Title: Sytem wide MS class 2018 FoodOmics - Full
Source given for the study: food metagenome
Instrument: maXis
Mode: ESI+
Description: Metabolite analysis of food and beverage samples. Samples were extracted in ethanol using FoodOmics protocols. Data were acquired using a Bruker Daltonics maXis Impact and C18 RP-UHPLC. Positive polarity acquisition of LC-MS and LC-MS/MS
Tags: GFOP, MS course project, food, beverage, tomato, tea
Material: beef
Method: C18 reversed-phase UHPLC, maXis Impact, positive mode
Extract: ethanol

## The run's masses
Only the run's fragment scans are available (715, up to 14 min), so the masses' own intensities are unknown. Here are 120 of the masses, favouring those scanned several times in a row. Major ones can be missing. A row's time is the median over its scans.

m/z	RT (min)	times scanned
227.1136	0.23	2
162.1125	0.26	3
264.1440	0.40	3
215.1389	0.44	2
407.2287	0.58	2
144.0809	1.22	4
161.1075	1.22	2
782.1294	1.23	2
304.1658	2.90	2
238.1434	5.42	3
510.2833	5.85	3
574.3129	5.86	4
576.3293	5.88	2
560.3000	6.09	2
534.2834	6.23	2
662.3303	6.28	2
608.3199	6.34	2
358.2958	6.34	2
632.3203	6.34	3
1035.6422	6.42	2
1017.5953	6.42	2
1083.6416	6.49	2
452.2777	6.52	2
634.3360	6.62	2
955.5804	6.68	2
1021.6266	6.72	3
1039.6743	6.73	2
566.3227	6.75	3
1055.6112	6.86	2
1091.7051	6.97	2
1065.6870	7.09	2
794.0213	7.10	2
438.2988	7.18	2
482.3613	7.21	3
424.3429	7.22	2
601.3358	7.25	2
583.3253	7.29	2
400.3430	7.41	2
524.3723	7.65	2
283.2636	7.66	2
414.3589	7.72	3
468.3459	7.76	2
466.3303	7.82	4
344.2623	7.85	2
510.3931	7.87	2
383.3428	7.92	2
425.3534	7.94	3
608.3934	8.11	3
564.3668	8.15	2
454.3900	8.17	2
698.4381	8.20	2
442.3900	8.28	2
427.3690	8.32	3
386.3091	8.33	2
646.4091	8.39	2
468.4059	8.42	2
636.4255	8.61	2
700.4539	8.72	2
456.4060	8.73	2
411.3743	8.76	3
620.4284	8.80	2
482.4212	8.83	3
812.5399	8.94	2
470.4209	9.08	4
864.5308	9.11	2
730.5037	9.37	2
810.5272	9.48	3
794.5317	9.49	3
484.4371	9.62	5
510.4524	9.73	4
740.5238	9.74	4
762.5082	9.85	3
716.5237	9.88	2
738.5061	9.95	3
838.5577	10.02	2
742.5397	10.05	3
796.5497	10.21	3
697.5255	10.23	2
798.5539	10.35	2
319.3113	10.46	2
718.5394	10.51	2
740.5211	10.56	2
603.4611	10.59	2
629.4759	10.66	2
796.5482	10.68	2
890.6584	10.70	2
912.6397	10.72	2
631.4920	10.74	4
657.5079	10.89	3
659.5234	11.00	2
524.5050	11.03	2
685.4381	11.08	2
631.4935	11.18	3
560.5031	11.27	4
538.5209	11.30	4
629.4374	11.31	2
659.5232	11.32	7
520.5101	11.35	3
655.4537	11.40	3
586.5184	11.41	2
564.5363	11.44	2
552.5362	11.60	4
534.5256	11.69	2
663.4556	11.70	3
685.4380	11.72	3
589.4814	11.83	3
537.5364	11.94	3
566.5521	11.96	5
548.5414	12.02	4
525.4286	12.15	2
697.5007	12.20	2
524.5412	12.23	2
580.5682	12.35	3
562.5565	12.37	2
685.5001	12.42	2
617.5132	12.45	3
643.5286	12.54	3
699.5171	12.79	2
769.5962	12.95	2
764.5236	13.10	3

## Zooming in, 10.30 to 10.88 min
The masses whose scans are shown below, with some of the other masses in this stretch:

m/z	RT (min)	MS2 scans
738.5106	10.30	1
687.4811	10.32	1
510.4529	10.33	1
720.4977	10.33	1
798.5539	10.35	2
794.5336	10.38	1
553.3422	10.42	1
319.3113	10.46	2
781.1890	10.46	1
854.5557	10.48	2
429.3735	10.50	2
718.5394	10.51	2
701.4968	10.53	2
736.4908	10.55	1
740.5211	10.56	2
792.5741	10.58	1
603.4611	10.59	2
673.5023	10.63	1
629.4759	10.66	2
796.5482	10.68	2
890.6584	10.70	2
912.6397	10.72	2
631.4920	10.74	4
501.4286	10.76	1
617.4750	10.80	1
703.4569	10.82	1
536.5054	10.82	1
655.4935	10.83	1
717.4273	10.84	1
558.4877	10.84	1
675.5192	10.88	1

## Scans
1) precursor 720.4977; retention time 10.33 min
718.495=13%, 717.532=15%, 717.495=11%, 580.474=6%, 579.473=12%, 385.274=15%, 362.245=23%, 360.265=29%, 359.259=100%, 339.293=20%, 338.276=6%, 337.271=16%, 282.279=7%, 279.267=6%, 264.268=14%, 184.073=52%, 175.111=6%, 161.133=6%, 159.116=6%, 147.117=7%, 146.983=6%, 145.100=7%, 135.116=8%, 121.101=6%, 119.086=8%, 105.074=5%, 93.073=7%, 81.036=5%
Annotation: Composition C41H71NO7P+; not identified further. (p = 0.98). Class: Glycerophospholipids.
Peaks:
119.086 C9H11+
121.101 C9H13+
135.116 C10H15+
147.117 C11H15+
161.133 C12H17+
282.279 C18H36NO+
339.293 C24H37N+•
359.259 C23H35O3+
360.265 C19H39NO3P+
362.245 C18H37NO4P+

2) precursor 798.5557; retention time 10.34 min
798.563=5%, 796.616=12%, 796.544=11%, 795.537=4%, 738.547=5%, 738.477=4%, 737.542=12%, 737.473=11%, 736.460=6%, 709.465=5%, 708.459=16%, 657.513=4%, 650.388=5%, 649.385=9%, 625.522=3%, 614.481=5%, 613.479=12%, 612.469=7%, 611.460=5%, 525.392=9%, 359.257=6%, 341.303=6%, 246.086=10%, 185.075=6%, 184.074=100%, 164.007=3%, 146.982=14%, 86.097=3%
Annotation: Likely the lipid PC 36:5;O (C44H78NO9P, [M+H]+). What was isolated is the M+2 isotope of that ion. (p = 0.75)

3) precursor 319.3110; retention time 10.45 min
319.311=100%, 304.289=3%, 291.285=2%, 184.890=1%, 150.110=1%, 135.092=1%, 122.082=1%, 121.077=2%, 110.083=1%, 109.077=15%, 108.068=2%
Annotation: Composition C21H39N2+; not identified further. (p = 0.99).
Peaks:
108.068 C6H8N2+•
109.077 C6H9N2+
121.077 C7H9N2+ (loss of C14H30)
135.092 C8H11N2+ (loss of C13H28)
304.289 C20H36N2+•
319.311 precursor

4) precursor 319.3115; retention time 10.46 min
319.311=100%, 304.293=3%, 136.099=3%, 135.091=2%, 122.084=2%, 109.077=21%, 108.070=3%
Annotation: Low-mass fragments fit 109.077 C6H9N2+. Candidate ion formulas, none certain: C21H39N2+, score 0.16. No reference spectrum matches.

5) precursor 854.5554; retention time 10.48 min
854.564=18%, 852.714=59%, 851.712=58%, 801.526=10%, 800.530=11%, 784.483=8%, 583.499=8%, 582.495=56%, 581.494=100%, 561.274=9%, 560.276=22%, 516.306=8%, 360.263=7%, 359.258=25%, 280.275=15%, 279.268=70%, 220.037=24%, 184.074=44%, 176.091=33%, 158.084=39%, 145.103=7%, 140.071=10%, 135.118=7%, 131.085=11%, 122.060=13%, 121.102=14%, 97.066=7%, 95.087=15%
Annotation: Low-mass fragments fit 140.071 C7H10NO2+, 135.118 C10H15+, 121.102 C9H13+. Formula: undetermined. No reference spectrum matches.

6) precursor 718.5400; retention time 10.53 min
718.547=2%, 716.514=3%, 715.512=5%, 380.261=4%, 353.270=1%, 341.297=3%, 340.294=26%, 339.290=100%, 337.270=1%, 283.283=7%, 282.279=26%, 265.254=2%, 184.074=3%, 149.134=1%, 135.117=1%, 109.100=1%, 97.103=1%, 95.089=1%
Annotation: Ion C39H77NO8P+, likely [M+H]+ of C39H76NO8P; structure open. (p = 0.97).
Peaks:
282.279 C18H36NO+
339.290 C21H39O3+
380.261 C25H34NO2+
718.547 precursor

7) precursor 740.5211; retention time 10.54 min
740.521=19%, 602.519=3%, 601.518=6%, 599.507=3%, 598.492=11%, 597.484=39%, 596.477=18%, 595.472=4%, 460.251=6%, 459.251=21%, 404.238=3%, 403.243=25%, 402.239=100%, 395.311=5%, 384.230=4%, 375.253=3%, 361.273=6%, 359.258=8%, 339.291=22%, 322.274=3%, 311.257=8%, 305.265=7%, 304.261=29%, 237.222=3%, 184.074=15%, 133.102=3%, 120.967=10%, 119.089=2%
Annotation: Comes out with scan 6, and together they fit one molecule, C39H76NO8P, as [M+H]+ there and [M+Na]+ here. The ion is then C39H76NNaO8P+.
Peaks:
304.261 C18H35NNaO+
311.257 C17H36NaO3+
339.291 C21H39O3+
402.239 C18H38NNaO5P+
459.251 C23H40O7P+
596.477 C33H68NNaO4P+ (loss of C6H8O4)
601.518 C37H70NaO4+ (loss of C2H6NO4P)
740.521 precursor
Possible structures for C39H76NO8P [M+Na]+ (probability):
CCCCCCCCC=CCCCCCCCC(=O)OCC(O)COP(=O)(O)OCCNC(=O)CCCCCCCCCCCCCCC: 0.26
CCCCCCCCCCCCCCC=COCC(COP(=O)(O)OCCNC(=O)CCCCCCCCCCCCCCC)OC(C)=O: 0.06
CCCCCCCCCCCCCCCC=CC(=O)OC(CO)COP(=O)(O)OC(CN)C(=O)CCCCCCCCCCCCCCC: 0.05
CCCCCCCCCCCCC=COCC(COP(=O)(O)OCCNC(=O)CCCCCCCCCCCCCCC)OC(=O)CCC: 0.04
other: 0.59

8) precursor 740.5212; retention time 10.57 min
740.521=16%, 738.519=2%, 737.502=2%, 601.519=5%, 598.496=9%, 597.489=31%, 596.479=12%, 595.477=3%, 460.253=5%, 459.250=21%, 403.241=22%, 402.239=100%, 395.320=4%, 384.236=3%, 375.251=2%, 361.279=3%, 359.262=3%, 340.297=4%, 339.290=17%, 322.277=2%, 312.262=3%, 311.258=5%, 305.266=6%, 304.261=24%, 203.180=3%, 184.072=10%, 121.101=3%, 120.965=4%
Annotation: Appears at about the same time as scan 6, and together they fit one molecule, C39H76NO8P, as [M+H]+ there and [M+Na]+ here. The ion is then C39H76NNaO8P+.
Peaks:
304.261 C18H35NNaO+
339.290 C21H39O3+
601.519 C37H70NaO4+ (loss of C2H6NO4P)
Possible structures for C39H76NO8P [M+Na]+ (probability):
CCCCCCCCC=CCCCCCCCC(=O)OCC(O)COP(=O)(O)OCCNC(=O)CCCCCCCCCCCCCCC: 0.26
CCCCCCCCCCCCCCC=COCC(COP(=O)(O)OCCNC(=O)CCCCCCCCCCCCCCC)OC(C)=O: 0.06
CCCCCCCCCCCCCCCC=CC(=O)OC(CO)COP(=O)(O)OC(CN)C(=O)CCCCCCCCCCCCCCC: 0.05
CCCCCCCCCCCCC=COCC(COP(=O)(O)OCCNC(=O)CCCCCCCCCCCCCCC)OC(=O)CCC: 0.04
other: 0.59

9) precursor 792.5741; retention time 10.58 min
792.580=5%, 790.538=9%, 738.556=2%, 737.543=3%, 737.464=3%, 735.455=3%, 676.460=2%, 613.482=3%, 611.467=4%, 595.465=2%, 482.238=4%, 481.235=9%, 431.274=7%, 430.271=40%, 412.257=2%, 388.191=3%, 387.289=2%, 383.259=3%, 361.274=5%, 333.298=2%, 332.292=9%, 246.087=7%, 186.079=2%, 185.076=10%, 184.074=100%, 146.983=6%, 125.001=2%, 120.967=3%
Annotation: Ion formula probably C42H83NO10P+. (p = 0.54). Class: Glycerophospholipids.
Peaks:
361.274 C23H37O3+
430.271 C22H41NO5P+
792.580 precursor

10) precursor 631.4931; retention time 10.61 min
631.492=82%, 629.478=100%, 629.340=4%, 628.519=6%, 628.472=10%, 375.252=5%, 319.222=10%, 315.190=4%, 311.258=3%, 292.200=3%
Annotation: Composition C37H68NaO6+; not identified further.

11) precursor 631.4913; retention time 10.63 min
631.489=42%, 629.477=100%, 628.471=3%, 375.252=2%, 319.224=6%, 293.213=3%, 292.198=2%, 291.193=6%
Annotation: Composition C37H68NaO6+; not identified further.

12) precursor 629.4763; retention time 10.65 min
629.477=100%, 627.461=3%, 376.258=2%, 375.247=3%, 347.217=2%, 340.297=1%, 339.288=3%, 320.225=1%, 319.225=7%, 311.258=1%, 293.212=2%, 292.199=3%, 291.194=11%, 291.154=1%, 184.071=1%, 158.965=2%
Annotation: Ion formula probably C37H66NaO6+.
Peaks:
291.194 C16H28NaO3+
293.212 C18H29O3+
311.258 C19H35O3+
319.225 C18H32NaO3+
339.288 C19H40NaO3+
629.477 precursor

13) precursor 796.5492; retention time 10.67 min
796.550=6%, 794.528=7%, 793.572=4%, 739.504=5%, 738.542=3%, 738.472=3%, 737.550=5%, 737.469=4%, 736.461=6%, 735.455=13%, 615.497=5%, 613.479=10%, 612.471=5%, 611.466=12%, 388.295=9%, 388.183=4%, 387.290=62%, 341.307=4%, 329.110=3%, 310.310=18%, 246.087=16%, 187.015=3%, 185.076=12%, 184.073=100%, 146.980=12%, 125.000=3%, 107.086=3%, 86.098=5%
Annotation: A weak lead: PS O-38:5, C44H78NO9P, [M+H]+. (p = 0.67).
Peaks:
146.980 C3HNO6+•
310.310 C20H40NO+
341.307 C21H41O3+
387.290 C25H39O3+
615.497 C39H67O5+ (loss of C5H12NO4P)
737.550 C43H78O7P+ (loss of CHNO2)
796.550 precursor

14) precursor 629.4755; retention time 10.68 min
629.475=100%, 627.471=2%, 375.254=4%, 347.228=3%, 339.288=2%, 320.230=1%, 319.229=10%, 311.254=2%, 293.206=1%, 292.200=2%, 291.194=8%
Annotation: Ion formula probably C37H66NaO6+.
Peaks:
291.194 C16H28NaO3+
319.229 C20H31O3+
339.288 C19H40NaO3+
375.254 C23H35O4+
629.475 precursor

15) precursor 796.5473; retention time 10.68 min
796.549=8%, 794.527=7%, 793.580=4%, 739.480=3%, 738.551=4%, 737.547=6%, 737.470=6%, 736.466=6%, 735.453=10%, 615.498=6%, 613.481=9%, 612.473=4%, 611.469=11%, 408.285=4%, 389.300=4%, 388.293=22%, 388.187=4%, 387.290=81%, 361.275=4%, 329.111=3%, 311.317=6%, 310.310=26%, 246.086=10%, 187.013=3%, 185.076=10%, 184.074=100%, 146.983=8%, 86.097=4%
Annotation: A weak lead: PS O-38:5, C44H78NO9P, [M+H]+. (p = 0.67).
Peaks:
86.097 C5H12N+
310.310 C20H40NO+
361.275 C23H37O3+
387.290 C25H39O3+
611.469 C39H63O5+
615.498 C39H67O5+ (loss of C5H12NO4P)
796.549 precursor

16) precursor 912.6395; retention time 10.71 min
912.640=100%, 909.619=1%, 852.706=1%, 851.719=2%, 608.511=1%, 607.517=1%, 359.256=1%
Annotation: Ion formula probably C48H91NNaO13+.

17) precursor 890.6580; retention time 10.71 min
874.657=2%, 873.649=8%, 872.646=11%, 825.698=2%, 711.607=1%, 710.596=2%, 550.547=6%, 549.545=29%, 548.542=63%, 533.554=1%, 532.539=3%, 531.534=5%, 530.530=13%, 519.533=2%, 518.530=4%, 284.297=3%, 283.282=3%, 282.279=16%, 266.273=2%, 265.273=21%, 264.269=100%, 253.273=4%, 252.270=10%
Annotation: Ion C48H92NO13+, likely [M+H]+ of C48H91NO13; structure open. (p = 0.99).
Peaks:
252.270 C17H34N+
264.269 C18H34N+
282.279 C18H36NO+
518.530 C35H68NO+
530.530 C36H68NO+
548.542 C36H70NO2+
872.646 C48H90NO12+ (loss of H2O)

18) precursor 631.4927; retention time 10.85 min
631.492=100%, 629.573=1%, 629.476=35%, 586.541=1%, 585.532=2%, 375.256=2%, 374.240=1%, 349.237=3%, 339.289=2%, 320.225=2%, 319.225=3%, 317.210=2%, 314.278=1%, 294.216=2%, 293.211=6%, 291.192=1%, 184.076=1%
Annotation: Composition C37H68NaO6+; not identified further.

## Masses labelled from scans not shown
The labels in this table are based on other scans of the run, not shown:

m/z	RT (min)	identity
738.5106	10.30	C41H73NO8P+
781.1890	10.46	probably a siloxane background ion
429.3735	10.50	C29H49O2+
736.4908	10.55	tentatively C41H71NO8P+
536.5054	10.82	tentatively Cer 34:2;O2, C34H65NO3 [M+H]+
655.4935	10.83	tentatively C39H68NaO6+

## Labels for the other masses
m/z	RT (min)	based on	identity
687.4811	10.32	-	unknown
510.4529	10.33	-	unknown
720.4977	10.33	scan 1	C41H71NO7P+
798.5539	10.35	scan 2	perhaps an isotope peak of C44H79NO9P+
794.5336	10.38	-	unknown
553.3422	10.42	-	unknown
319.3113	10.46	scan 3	C21H39N2+
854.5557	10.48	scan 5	unknown
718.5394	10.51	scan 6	probably C39H76NO8P [M+H]+
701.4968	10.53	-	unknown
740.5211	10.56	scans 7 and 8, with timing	probably [M+Na]+ of the molecule that gives 718.5394 (C39H76NO8P)
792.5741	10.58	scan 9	tentatively C42H83NO10P+
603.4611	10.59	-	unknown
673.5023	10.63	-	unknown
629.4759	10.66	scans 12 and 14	tentatively C37H66NaO6+
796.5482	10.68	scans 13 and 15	tentatively PS O-38:5, C44H78NO9P [M+H]+
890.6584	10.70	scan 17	probably C48H91NO13 [M+H]+
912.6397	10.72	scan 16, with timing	probably [M+Na]+ of the molecule that gives 890.6584 (C48H91NO13)
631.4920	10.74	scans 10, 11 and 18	probably C37H68NaO6+
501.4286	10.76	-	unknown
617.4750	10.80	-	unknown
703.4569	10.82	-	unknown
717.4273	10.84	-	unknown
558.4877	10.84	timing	probably [M+Na]+ of the molecule that gives 536.5054 (tentatively Cer 34:2;O2)
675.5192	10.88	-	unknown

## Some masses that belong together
- At 10.51 min, 2 masses probably come from one molecule, C39H76NO8P: 718.5394 [M+H]+ and 740.5211 [M+Na]+.
- At 10.70 min, 2 masses probably come from one molecule, C48H91NO13: 890.6584 [M+H]+ and 912.6397 [M+Na]+.
- At 10.82 min, 2 masses probably come from one molecule, tentatively Cer 34:2;O2 (C34H65NO3): 536.5054 [M+H]+ and 558.4877 [M+Na]+.